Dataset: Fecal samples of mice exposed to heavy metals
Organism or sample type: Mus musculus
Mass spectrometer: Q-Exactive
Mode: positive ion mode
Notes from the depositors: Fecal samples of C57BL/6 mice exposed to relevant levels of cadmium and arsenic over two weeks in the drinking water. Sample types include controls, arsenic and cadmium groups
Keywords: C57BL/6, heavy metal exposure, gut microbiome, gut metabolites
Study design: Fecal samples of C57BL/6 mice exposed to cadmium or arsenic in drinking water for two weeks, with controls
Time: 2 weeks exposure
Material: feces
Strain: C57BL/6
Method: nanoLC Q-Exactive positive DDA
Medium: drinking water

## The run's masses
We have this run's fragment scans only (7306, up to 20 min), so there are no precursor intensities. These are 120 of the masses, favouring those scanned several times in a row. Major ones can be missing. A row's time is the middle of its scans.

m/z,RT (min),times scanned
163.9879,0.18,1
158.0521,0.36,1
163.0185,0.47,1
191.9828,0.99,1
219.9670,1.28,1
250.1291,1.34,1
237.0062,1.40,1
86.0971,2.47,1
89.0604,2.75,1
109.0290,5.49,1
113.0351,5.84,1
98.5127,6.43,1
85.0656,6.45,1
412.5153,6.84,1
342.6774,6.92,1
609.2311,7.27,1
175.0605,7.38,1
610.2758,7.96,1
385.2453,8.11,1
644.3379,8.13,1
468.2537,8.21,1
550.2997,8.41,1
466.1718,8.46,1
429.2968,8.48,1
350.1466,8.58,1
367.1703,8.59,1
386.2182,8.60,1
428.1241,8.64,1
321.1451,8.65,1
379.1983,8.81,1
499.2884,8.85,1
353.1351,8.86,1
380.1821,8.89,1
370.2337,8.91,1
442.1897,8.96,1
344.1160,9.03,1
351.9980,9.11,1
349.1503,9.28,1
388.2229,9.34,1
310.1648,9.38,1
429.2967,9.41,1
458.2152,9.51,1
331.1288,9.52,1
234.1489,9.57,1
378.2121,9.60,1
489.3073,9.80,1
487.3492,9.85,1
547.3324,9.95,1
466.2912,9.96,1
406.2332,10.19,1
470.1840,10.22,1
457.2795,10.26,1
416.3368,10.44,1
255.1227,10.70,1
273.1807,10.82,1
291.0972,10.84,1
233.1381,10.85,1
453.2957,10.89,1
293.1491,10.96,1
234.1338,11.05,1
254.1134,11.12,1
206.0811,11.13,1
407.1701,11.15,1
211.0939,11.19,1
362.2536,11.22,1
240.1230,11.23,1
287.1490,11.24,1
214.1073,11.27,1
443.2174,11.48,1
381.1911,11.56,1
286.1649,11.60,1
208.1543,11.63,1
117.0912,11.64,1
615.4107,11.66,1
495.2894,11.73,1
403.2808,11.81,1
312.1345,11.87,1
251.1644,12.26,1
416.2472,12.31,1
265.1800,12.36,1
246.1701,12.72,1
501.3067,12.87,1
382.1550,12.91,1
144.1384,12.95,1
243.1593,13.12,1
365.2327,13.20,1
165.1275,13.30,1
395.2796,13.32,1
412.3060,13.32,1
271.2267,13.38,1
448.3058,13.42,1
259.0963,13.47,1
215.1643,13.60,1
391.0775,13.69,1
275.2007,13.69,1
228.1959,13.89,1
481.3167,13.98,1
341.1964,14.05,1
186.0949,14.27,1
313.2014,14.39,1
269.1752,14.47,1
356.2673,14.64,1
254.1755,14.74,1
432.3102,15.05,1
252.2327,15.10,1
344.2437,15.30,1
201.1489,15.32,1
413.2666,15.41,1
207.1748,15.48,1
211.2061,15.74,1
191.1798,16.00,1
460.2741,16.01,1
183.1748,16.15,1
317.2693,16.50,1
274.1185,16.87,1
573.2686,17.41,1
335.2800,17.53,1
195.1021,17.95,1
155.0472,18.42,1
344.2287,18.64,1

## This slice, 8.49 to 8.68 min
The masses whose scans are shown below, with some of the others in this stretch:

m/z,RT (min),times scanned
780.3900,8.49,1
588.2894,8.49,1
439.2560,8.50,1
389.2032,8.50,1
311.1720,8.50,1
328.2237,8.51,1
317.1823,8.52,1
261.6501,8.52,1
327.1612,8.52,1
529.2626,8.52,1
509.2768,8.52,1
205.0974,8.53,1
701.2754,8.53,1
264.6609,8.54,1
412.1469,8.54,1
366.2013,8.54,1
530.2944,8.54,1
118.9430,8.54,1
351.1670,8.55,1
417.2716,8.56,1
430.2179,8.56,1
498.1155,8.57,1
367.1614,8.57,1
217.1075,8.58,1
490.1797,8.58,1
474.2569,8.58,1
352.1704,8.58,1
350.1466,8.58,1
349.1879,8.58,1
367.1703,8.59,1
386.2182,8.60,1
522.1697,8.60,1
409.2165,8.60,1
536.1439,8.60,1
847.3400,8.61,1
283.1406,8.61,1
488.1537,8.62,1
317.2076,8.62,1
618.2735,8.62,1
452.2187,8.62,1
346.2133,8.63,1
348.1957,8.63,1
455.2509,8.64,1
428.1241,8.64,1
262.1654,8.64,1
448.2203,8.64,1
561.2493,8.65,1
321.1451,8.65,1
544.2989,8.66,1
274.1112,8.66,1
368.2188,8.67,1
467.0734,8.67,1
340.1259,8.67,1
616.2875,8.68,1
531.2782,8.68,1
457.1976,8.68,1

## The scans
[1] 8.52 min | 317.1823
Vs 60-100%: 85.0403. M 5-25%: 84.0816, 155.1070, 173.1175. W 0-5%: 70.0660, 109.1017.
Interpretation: Candidate ion formulas, none certain: C13H25N4O5+, score 0.56. Top candidate: [M+H]+ of C13H24N4O5. Under C13H25N4O5+: fragment formulas: 173.1175 C9H17O3+, 155.1070 C9H15O2+, 109.1017 C8H13+, 85.0403 C3H5N2O+, 84.0816 C5H10N+, 70.0660 C4H8N+.

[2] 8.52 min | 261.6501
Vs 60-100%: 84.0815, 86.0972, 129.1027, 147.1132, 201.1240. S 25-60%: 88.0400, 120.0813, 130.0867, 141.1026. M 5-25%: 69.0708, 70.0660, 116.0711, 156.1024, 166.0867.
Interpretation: Unassigned.

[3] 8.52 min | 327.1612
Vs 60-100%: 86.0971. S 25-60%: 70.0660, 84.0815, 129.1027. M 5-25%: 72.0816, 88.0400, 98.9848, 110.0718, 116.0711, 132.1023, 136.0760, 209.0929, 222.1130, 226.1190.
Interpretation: Fragments with one fitting formula: 116.0711 C5H10NO2+, 88.0400 C3H6NO2+, 86.0971 C5H12N+, 84.0815 C5H10N+, 72.0816 C4H10N+, 70.0660 C4H8N+. Commonly read as 86.0971 (leucine or isoleucine immonium), 84.0815 (lysine or pipecolate immonium), 70.0660 (proline immonium), though other structures fit.

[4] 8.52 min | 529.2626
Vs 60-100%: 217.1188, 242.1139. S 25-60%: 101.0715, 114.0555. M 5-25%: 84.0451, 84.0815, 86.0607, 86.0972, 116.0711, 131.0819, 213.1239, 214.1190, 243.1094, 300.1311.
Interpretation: Fragments with one fitting formula: 131.0819 C5H11N2O2+, 116.0711 C5H10NO2+, 114.0555 C5H8NO2+, 101.0715 C4H9N2O+, 86.0972 C5H12N+, 86.0607 C4H8NO+, 84.0815 C5H10N+, 84.0451 C4H6NO+.

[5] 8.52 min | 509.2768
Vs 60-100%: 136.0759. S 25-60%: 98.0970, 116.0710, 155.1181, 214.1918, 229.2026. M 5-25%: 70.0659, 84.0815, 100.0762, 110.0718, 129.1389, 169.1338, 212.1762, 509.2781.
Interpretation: Ion C28H37N4O5+, likely [M+H]+ of C28H36N4O5; structure open. A better scan would help confirm this.
Annotated peaks:
509.2781: C28H37N4O5+ (precursor)
229.2026: C11H25N4O+
214.1918: C11H24N3O+
212.1762: C11H22N3O+
169.1338: C9H17N2O+
155.1181: C8H15N2O+
136.0759: C8H10NO+
129.1389: C7H17N2+
116.0710: C5H10NO2+
110.0718: C5H8N3+
100.0762: C5H10NO+
98.0970: C6H12N+
84.0815: C5H10N+
70.0659: C4H8N+

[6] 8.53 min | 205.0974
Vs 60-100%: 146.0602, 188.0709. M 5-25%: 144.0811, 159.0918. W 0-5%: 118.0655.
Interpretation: C11H12N2O2, seen as [M+H]+. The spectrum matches Tryptophan, NC(Cc1c[nH]c2ccccc12)C(=O)O (MSI level 2). Could also be O=C(O)CNCc1c[nH]c2ccccc12.
Annotated peaks:
188.0709: C11H10NO2+
159.0918: C10H11N2+
146.0602: C9H8NO+
144.0811: C10H10N+
118.0655: C8H8N+

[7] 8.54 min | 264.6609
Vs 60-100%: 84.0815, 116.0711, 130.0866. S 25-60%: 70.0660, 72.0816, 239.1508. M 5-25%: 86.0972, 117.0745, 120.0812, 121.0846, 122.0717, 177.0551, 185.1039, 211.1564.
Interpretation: Not annotated.

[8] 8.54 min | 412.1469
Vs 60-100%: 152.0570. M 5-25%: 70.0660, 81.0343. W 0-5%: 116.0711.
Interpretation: Fragments with one fitting formula: 81.0343 C5H5O+, 70.0660 C4H8N+.

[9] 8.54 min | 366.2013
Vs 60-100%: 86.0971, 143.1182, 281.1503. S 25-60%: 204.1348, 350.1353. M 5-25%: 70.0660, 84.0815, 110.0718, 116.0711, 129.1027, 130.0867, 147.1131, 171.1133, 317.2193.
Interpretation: Ion C18H28N3O5+, likely [M+H]+ of C18H27N3O5; structure open.
Annotated peaks:
281.1503: C14H21N2O4+
204.1348: C8H18N3O3+
171.1133: C8H15N2O2+
147.1131: C6H15N2O2+
143.1182: C7H15N2O+
130.0867: C6H12NO2+
129.1027: C6H13N2O+
116.0711: C5H10NO2+
110.0718: C5H8N3+
86.0971: C5H12N+
84.0815: C5H10N+
70.0660: C4H8N+

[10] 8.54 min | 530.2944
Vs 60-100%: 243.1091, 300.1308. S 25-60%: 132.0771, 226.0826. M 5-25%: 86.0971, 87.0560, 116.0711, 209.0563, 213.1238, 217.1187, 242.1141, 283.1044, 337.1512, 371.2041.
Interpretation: Tentative composition C22H40N7O8+.
Structure candidates for C22H39N7O8 [M+H]+, most likely first:
6% CCC(C)C(NC(=O)C(NC(=O)CNC(=O)CNC(=O)CN)C(C)C)C(=O)NC(CCC(N)=O)C(=O)O
5% CCC(C)C(NC(=O)C(NC(=O)CNC(=O)C(CC(N)=O)NC(=O)C(N)CCC(N)=O)C(C)C)C(=O)O (in silico)
89% something else
Annotated peaks:
371.2041: C15H27N6O5+
337.1512: C15H21N4O5+
300.1308: C11H18N5O5+
283.1044: C11H15N4O5+
242.1141: C10H16N3O4+
226.0826: C9H12N3O4+
217.1187: C9H17N2O4+
213.1238: C10H17N2O3+
209.0563: C9H9N2O4+
132.0771: C4H10N3O2+
116.0711: C5H10NO2+
87.0560: C3H7N2O+
86.0971: C5H12N+

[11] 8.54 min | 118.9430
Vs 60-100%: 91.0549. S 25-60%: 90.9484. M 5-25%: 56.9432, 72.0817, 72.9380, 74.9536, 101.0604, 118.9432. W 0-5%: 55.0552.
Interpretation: Reads as iron adduct ion (FeCH3O3+).

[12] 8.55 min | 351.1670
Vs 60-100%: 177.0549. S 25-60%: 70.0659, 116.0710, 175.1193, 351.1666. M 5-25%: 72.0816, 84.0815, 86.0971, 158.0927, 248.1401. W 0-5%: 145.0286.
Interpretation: Ion C16H23N4O5+, likely [M+H]+ of C16H22N4O5; structure open. A better scan would help confirm this.
Annotated peaks:
351.1666: C16H23N4O5+ (precursor)
248.1401: C13H18N3O2+
177.0549: C10H9O3+
175.1193: C6H15N4O2+
158.0927: C6H12N3O2+
145.0286: C9H5O2+
116.0710: C5H10NO2+
86.0971: C5H12N+
84.0815: C5H10N+
72.0816: C4H10N+
70.0659: C4H8N+

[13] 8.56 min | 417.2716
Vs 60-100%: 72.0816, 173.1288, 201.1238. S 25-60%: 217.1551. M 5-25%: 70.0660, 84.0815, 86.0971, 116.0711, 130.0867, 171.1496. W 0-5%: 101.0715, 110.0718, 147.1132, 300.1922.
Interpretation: Ion C19H37N4O6+, likely [M+H]+ of C19H36N4O6; structure open.
Annotated peaks:
300.1922: C14H26N3O4+
217.1551: C10H21N2O3+
201.1238: C9H17N2O3+
173.1288: C8H17N2O2+
171.1496: C9H19N2O+
147.1132: C6H15N2O2+
130.0867: C6H12NO2+
116.0711: C5H10NO2+
110.0718: C5H8N3+
101.0715: C4H9N2O+
86.0971: C5H12N+
84.0815: C5H10N+
72.0816: C4H10N+
70.0660: C4H8N+

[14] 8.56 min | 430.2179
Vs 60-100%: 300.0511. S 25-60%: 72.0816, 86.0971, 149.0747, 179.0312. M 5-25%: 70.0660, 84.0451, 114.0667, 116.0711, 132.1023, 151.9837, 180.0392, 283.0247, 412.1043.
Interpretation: Fragments with one fitting formula: 116.0711 C5H10NO2+, 86.0971 C5H12N+, 84.0451 C4H6NO+, 72.0816 C4H10N+, 70.0660 C4H8N+. Commonly read as 86.0971 (leucine or isoleucine immonium), 84.0451 (glutamate or glutamine fragment), 70.0660 (proline immonium), though other structures fit.

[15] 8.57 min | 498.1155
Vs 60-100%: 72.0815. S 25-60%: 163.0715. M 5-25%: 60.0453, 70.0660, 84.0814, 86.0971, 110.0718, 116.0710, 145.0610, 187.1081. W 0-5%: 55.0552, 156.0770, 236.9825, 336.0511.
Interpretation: Fragments with one fitting formula: 145.0610 C5H9N2O3+, 116.0710 C5H10NO2+, 86.0971 C5H12N+, 84.0814 C5H10N+, 72.0815 C4H10N+, 70.0660 C4H8N+, 60.0453 C2H6NO+.

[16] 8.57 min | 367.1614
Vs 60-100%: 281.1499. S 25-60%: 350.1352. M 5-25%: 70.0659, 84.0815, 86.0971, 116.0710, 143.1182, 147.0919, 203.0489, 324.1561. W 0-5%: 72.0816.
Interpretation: Mass differences fit NH3 to 350.1352. Candidate ion formulas, none certain: C16H23N4O6+, score 0.84. Under C16H23N4O6+: fragment formulas: 350.1352 C16H20N3O6+, 324.1561 C15H22N3O5+, 281.1499 C14H21N2O4+, 147.0919 C9H11N2+, 143.1182 C7H15N2O+, 116.0710 C5H10NO2+, 86.0971 C5H12N+, 84.0815 C5H10N+, 72.0816 C4H10N+, 70.0659 C4H8N+.

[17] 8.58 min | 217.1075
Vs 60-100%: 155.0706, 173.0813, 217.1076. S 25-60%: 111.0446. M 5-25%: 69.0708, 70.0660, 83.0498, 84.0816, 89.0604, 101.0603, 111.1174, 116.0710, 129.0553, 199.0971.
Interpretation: Mass differences fit H2O to 199.0971. Fragments with one fitting formula: 111.1174 C8H15+, 101.0603 C5H9O2+, 89.0604 C4H9O2+, 84.0816 C5H10N+, 83.0498 C5H7O+, 70.0660 C4H8N+, 69.0708 C5H9+. Commonly read as 89.0604 (polyethylene glycol unit), 84.0816 (lysine or pipecolate immonium), though other structures fit.

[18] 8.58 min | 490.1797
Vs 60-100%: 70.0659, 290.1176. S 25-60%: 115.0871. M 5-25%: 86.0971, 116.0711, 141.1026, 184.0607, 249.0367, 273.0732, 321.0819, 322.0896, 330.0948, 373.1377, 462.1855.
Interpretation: Mass differences fit CO to 462.1855. Fragments with one fitting formula: 116.0711 C5H10NO2+, 115.0871 C5H11N2O+, 86.0971 C5H12N+, 70.0659 C4H8N+. Commonly read as 70.0659 (proline immonium), though other structures fit.

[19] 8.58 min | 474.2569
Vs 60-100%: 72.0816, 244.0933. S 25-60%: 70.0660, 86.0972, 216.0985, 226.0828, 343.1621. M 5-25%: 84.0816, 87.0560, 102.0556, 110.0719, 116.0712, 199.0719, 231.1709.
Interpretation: Ion C20H36N5O8+, likely [M+H]+ of C20H35N5O8; structure open.
Annotated peaks:
343.1621: C14H23N4O6+
244.0933: C9H14N3O5+
231.1709: C11H23N2O3+
226.0828: C9H12N3O4+
216.0985: C8H14N3O4+
199.0719: C8H11N2O4+
116.0712: C5H10NO2+
110.0719: C5H8N3+
102.0556: C4H8NO2+
87.0560: C3H7N2O+
86.0972: C5H12N+
84.0816: C5H10N+
72.0816: C4H10N+
70.0660: C4H8N+

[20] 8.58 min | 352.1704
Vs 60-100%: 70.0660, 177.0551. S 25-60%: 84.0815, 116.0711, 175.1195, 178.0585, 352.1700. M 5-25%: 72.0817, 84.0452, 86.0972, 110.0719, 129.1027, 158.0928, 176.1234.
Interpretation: Fragments with one fitting formula: 158.0928 C6H12N3O2+, 116.0711 C5H10NO2+, 86.0972 C5H12N+, 84.0815 C5H10N+, 84.0452 C4H6NO+, 72.0817 C4H10N+, 70.0660 C4H8N+. Commonly read as 86.0972 (leucine or isoleucine immonium), 84.0815 (lysine or pipecolate immonium), 70.0660 (proline immonium), though other structures fit.

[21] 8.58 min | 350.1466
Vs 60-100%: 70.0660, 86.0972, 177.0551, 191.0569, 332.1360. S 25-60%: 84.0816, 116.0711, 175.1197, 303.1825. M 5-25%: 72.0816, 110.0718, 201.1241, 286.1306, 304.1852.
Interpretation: Ion C15H20N5O5+, likely [M+H]+ of C15H19N5O5; structure open.
Annotated peaks:
332.1360: C15H18N5O4+
286.1306: C14H16N5O2+
201.1241: C9H17N2O3+
191.0569: C8H7N4O2+
177.0551: C10H9O3+
175.1197: C6H15N4O2+
116.0711: C5H10NO2+
110.0718: C5H8N3+
86.0972: C5H12N+
84.0816: C5H10N+
72.0816: C4H10N+
70.0660: C4H8N+

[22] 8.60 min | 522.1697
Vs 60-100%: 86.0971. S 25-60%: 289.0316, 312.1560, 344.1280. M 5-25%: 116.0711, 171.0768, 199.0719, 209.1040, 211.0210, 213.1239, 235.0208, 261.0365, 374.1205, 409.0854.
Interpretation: Fragments with one fitting formula: 171.0768 C7H11N2O3+, 116.0711 C5H10NO2+, 86.0971 C5H12N+. Commonly read as 86.0971 (leucine or isoleucine immonium), though other structures fit.

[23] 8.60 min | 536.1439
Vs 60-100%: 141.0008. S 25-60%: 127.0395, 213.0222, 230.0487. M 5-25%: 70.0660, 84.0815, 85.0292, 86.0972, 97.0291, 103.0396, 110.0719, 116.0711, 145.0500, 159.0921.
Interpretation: Tentative composition C21H30NO13S+.
Annotated peaks:
230.0487: C9H12NO4S+
213.0222: C9H9O4S+
145.0500: C6H9O4+
141.0008: C6H5O2S+
127.0395: C6H7O3+
116.0711: C5H10NO2+
103.0396: C4H7O3+
97.0291: C5H5O2+
86.0972: C5H12N+
85.0292: C4H5O2+
84.0815: C5H10N+
70.0660: C4H8N+

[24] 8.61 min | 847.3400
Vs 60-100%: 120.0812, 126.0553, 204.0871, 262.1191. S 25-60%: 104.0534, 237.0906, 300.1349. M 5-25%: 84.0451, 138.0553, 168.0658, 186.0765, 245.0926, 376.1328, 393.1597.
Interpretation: Fragments with one fitting formula: 120.0812 C8H10N+, 84.0451 C4H6NO+. Commonly read as 120.0812 (phenylalanine immonium), 84.0451 (glutamate or glutamine fragment), though other structures fit.

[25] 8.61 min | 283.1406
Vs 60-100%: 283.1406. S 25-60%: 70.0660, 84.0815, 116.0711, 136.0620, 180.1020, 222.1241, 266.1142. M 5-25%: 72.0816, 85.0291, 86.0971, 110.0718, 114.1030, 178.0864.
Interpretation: Tentative composition C12H19N4O4+. Class: Carboxylic acids and derivatives.
Annotated peaks:
283.1406: C12H19N4O4+ (precursor)
266.1142: C12H16N3O4+
222.1241: C11H16N3O2+
180.1020: C10H14NO2+
178.0864: C10H12NO2+
136.0620: C4H10NO4+
116.0711: C5H10NO2+
114.1030: C5H12N3+
110.0718: C5H8N3+
86.0971: C5H12N+
85.0291: C4H5O2+
84.0815: C5H10N+
72.0816: C4H10N+
70.0660: C4H8N+

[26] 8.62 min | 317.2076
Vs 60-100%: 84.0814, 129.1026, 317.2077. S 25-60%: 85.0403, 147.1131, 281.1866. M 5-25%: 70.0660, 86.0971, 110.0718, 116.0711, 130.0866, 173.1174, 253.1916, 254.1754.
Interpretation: Ion C15H29N2O5+, likely [M+H]+ of C15H28N2O5; structure open. Class: Carboxylic acids and derivatives.
Structure candidates for C15H28N2O5 [M+H]+, most likely first:
13% 9-[[(1S)-5-amino-1-carboxypentyl]amino]-9-oxononanoic acid, NCCCCC(NC(=O)CCCCCCCC(=O)O)C(=O)O (in silico)
8% 9-[[(5S)-5-amino-5-carboxypentyl]amino]-9-oxononanoic acid, NC(CCCCNC(=O)CCCCCCCC(=O)O)C(=O)O
79% something else
Annotated peaks:
317.2077: C15H29N2O5+ (precursor)
281.1866: C15H25N2O3+
254.1754: C14H24NO3+
253.1916: C14H25N2O2+
173.1174: C9H17O3+
147.1131: C6H15N2O2+
130.0866: C6H12NO2+
129.1026: C6H13N2O+
116.0711: C5H10NO2+
86.0971: C5H12N+
85.0403: C3H5N2O+
84.0814: C5H10N+
70.0660: C4H8N+

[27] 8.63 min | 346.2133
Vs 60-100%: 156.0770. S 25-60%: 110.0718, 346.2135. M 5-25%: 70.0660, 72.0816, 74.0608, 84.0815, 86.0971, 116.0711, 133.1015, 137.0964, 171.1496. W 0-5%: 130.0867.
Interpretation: Ion C19H28N3O3+, likely [M+H]+ of C19H27N3O3; structure open.
Annotated peaks:
346.2135: C19H28N3O3+ (precursor)
171.1496: C9H19N2O+
156.0770: C6H10N3O2+
137.0964: C9H13O+
133.1015: C10H13+
130.0867: C6H12NO2+
116.0711: C5H10NO2+
110.0718: C5H8N3+
86.0971: C5H12N+
84.0815: C5H10N+
74.0608: C3H8NO+
72.0816: C4H10N+
70.0660: C4H8N+

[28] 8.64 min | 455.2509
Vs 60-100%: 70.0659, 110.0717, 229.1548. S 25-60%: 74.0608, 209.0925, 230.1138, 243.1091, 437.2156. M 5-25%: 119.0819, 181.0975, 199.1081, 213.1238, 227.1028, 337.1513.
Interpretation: Ion C21H35N4O7+, likely [M+H]+ of C21H34N4O7; structure open.
Annotated peaks:
437.2156: C21H31N3O7+•
337.1513: C15H21N4O5+
243.1091: C9H15N4O4+
230.1138: C9H16N3O4+
229.1548: C11H21N2O3+
227.1028: C10H15N2O4+
213.1238: C10H17N2O3+
209.0925: C10H13N2O3+
199.1081: C9H15N2O3+
181.0975: C9H13N2O2+
119.0819: C4H11N2O2+
110.0717: C5H8N3+
74.0608: C3H8NO+
70.0659: C4H8N+

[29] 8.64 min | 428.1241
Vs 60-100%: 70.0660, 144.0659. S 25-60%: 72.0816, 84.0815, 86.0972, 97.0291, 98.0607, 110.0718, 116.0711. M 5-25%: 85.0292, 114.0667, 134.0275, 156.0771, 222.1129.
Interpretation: Ion C16H22N5O7S+, likely [M+H]+ of C16H21N5O7S; structure open.
Structure candidates for C16H21N5O7S [M+H]+, most likely first:
19% CC(=O)NC(CCSCC1OC(n2cnc3c(O)ncnc32)C(O)C1O)C(=O)O (in silico)
81% something else
Annotated peaks:
222.1129: C12H16NO3+
156.0771: C6H10N3O2+
144.0659: C6H10NO3+
134.0275: C4H8NO2S+
116.0711: C5H10NO2+
114.0667: C4H8N3O+
110.0718: C5H8N3+
98.0607: C5H8NO+
97.0291: C5H5O2+
86.0972: C5H12N+
85.0292: C4H5O2+
84.0815: C5H10N+
72.0816: C4H10N+
70.0660: C4H8N+

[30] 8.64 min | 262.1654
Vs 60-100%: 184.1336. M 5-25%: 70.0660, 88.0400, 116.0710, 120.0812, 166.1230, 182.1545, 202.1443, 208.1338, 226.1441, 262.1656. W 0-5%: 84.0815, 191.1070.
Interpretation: Composition C12H24NO5+; not identified further.
Annotated peaks:
262.1656: C12H24NO5+ (precursor)
226.1441: C12H20NO3+
208.1338: C12H18NO2+
202.1443: C10H20NO3+
191.1070: C12H15O2+
184.1336: C10H18NO2+
182.1545: C11H20NO+
166.1230: C10H16NO+
120.0812: C8H10N+
116.0710: C5H10NO2+
88.0400: C3H6NO2+
84.0815: C5H10N+
70.0660: C4H8N+

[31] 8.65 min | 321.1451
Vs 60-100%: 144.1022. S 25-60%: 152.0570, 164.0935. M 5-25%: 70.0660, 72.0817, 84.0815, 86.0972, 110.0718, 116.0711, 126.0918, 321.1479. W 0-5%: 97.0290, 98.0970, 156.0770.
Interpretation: Ion C16H21N2O5+, likely [M+H]+ of C16H20N2O5; structure open.
Annotated peaks:
321.1479: C16H21N2O5+ (precursor)
144.1022: C7H14NO2+
126.0918: C7H12NO+
116.0711: C5H10NO2+
98.0970: C6H12N+
97.0290: C5H5O2+
86.0972: C5H12N+
84.0815: C5H10N+
72.0817: C4H10N+
70.0660: C4H8N+

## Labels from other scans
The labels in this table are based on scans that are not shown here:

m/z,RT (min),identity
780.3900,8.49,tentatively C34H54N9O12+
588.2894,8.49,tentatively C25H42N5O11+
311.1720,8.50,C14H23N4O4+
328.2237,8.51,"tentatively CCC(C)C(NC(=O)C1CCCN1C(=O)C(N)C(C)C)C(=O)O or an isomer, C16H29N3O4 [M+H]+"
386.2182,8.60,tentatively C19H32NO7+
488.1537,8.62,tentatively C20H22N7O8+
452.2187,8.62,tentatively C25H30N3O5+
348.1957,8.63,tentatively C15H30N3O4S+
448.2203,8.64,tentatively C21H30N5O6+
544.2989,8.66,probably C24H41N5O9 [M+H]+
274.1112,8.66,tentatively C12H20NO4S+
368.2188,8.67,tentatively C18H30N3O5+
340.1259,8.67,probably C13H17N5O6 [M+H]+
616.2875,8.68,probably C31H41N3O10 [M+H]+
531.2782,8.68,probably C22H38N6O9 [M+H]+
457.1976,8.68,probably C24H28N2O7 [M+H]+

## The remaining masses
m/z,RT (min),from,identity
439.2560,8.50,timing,probably [M+Na]+ of the molecule that gives 417.2716 (C19H36N4O6)
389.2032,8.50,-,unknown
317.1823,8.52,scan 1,unknown
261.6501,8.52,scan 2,unknown
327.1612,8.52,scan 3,unknown
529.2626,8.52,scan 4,unknown
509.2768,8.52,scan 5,probably C28H36N4O5 [M+H]+
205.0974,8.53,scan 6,"putatively Tryptophan or an isomer, C11H12N2O2 [M+H]+"
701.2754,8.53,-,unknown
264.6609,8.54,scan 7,unknown
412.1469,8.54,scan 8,unknown
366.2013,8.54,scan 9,probably C18H27N3O5 [M+H]+
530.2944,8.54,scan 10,tentatively C22H40N7O8+
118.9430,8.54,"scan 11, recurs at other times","probably an iron adduct ion (perhaps background, or a peak's tail)"
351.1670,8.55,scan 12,probably C16H22N4O5 [M+H]+
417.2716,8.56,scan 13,probably C19H36N4O6 [M+H]+
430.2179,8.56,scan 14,unknown
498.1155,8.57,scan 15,unknown
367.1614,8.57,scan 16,unknown
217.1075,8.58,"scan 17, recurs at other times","unknown (perhaps background, or a peak's tail)"
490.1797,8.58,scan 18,unknown
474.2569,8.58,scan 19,probably C20H35N5O8 [M+H]+
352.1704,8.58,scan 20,unknown
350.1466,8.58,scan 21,probably C15H19N5O5 [M+H]+
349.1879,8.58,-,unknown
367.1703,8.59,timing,probably [M+NH4]+ of the molecule that gives 350.1466 (C15H19N5O5)
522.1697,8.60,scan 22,unknown
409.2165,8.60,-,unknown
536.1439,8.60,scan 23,tentatively C21H30NO13S+
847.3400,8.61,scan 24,unknown
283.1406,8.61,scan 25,tentatively C12H19N4O4+
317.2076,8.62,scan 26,probably C15H28N2O5 [M+H]+
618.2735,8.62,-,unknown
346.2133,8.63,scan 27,probably C19H27N3O3 [M+H]+
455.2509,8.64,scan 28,probably C21H34N4O7 [M+H]+
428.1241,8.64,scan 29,probably C16H21N5O7S [M+H]+
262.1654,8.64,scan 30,C12H24NO5+
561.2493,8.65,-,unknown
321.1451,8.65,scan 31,probably C16H20N2O5 [M+H]+
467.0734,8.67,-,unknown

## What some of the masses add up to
- At 8.56 min, 2 masses probably come from one molecule, C19H36N4O6: 417.2716 [M+H]+ and 439.2560 [M+Na]+.
- At 8.58 min, 2 masses probably come from one molecule, C15H19N5O5: 350.1466 [M+H]+ and 367.1703 [M+NH4]+.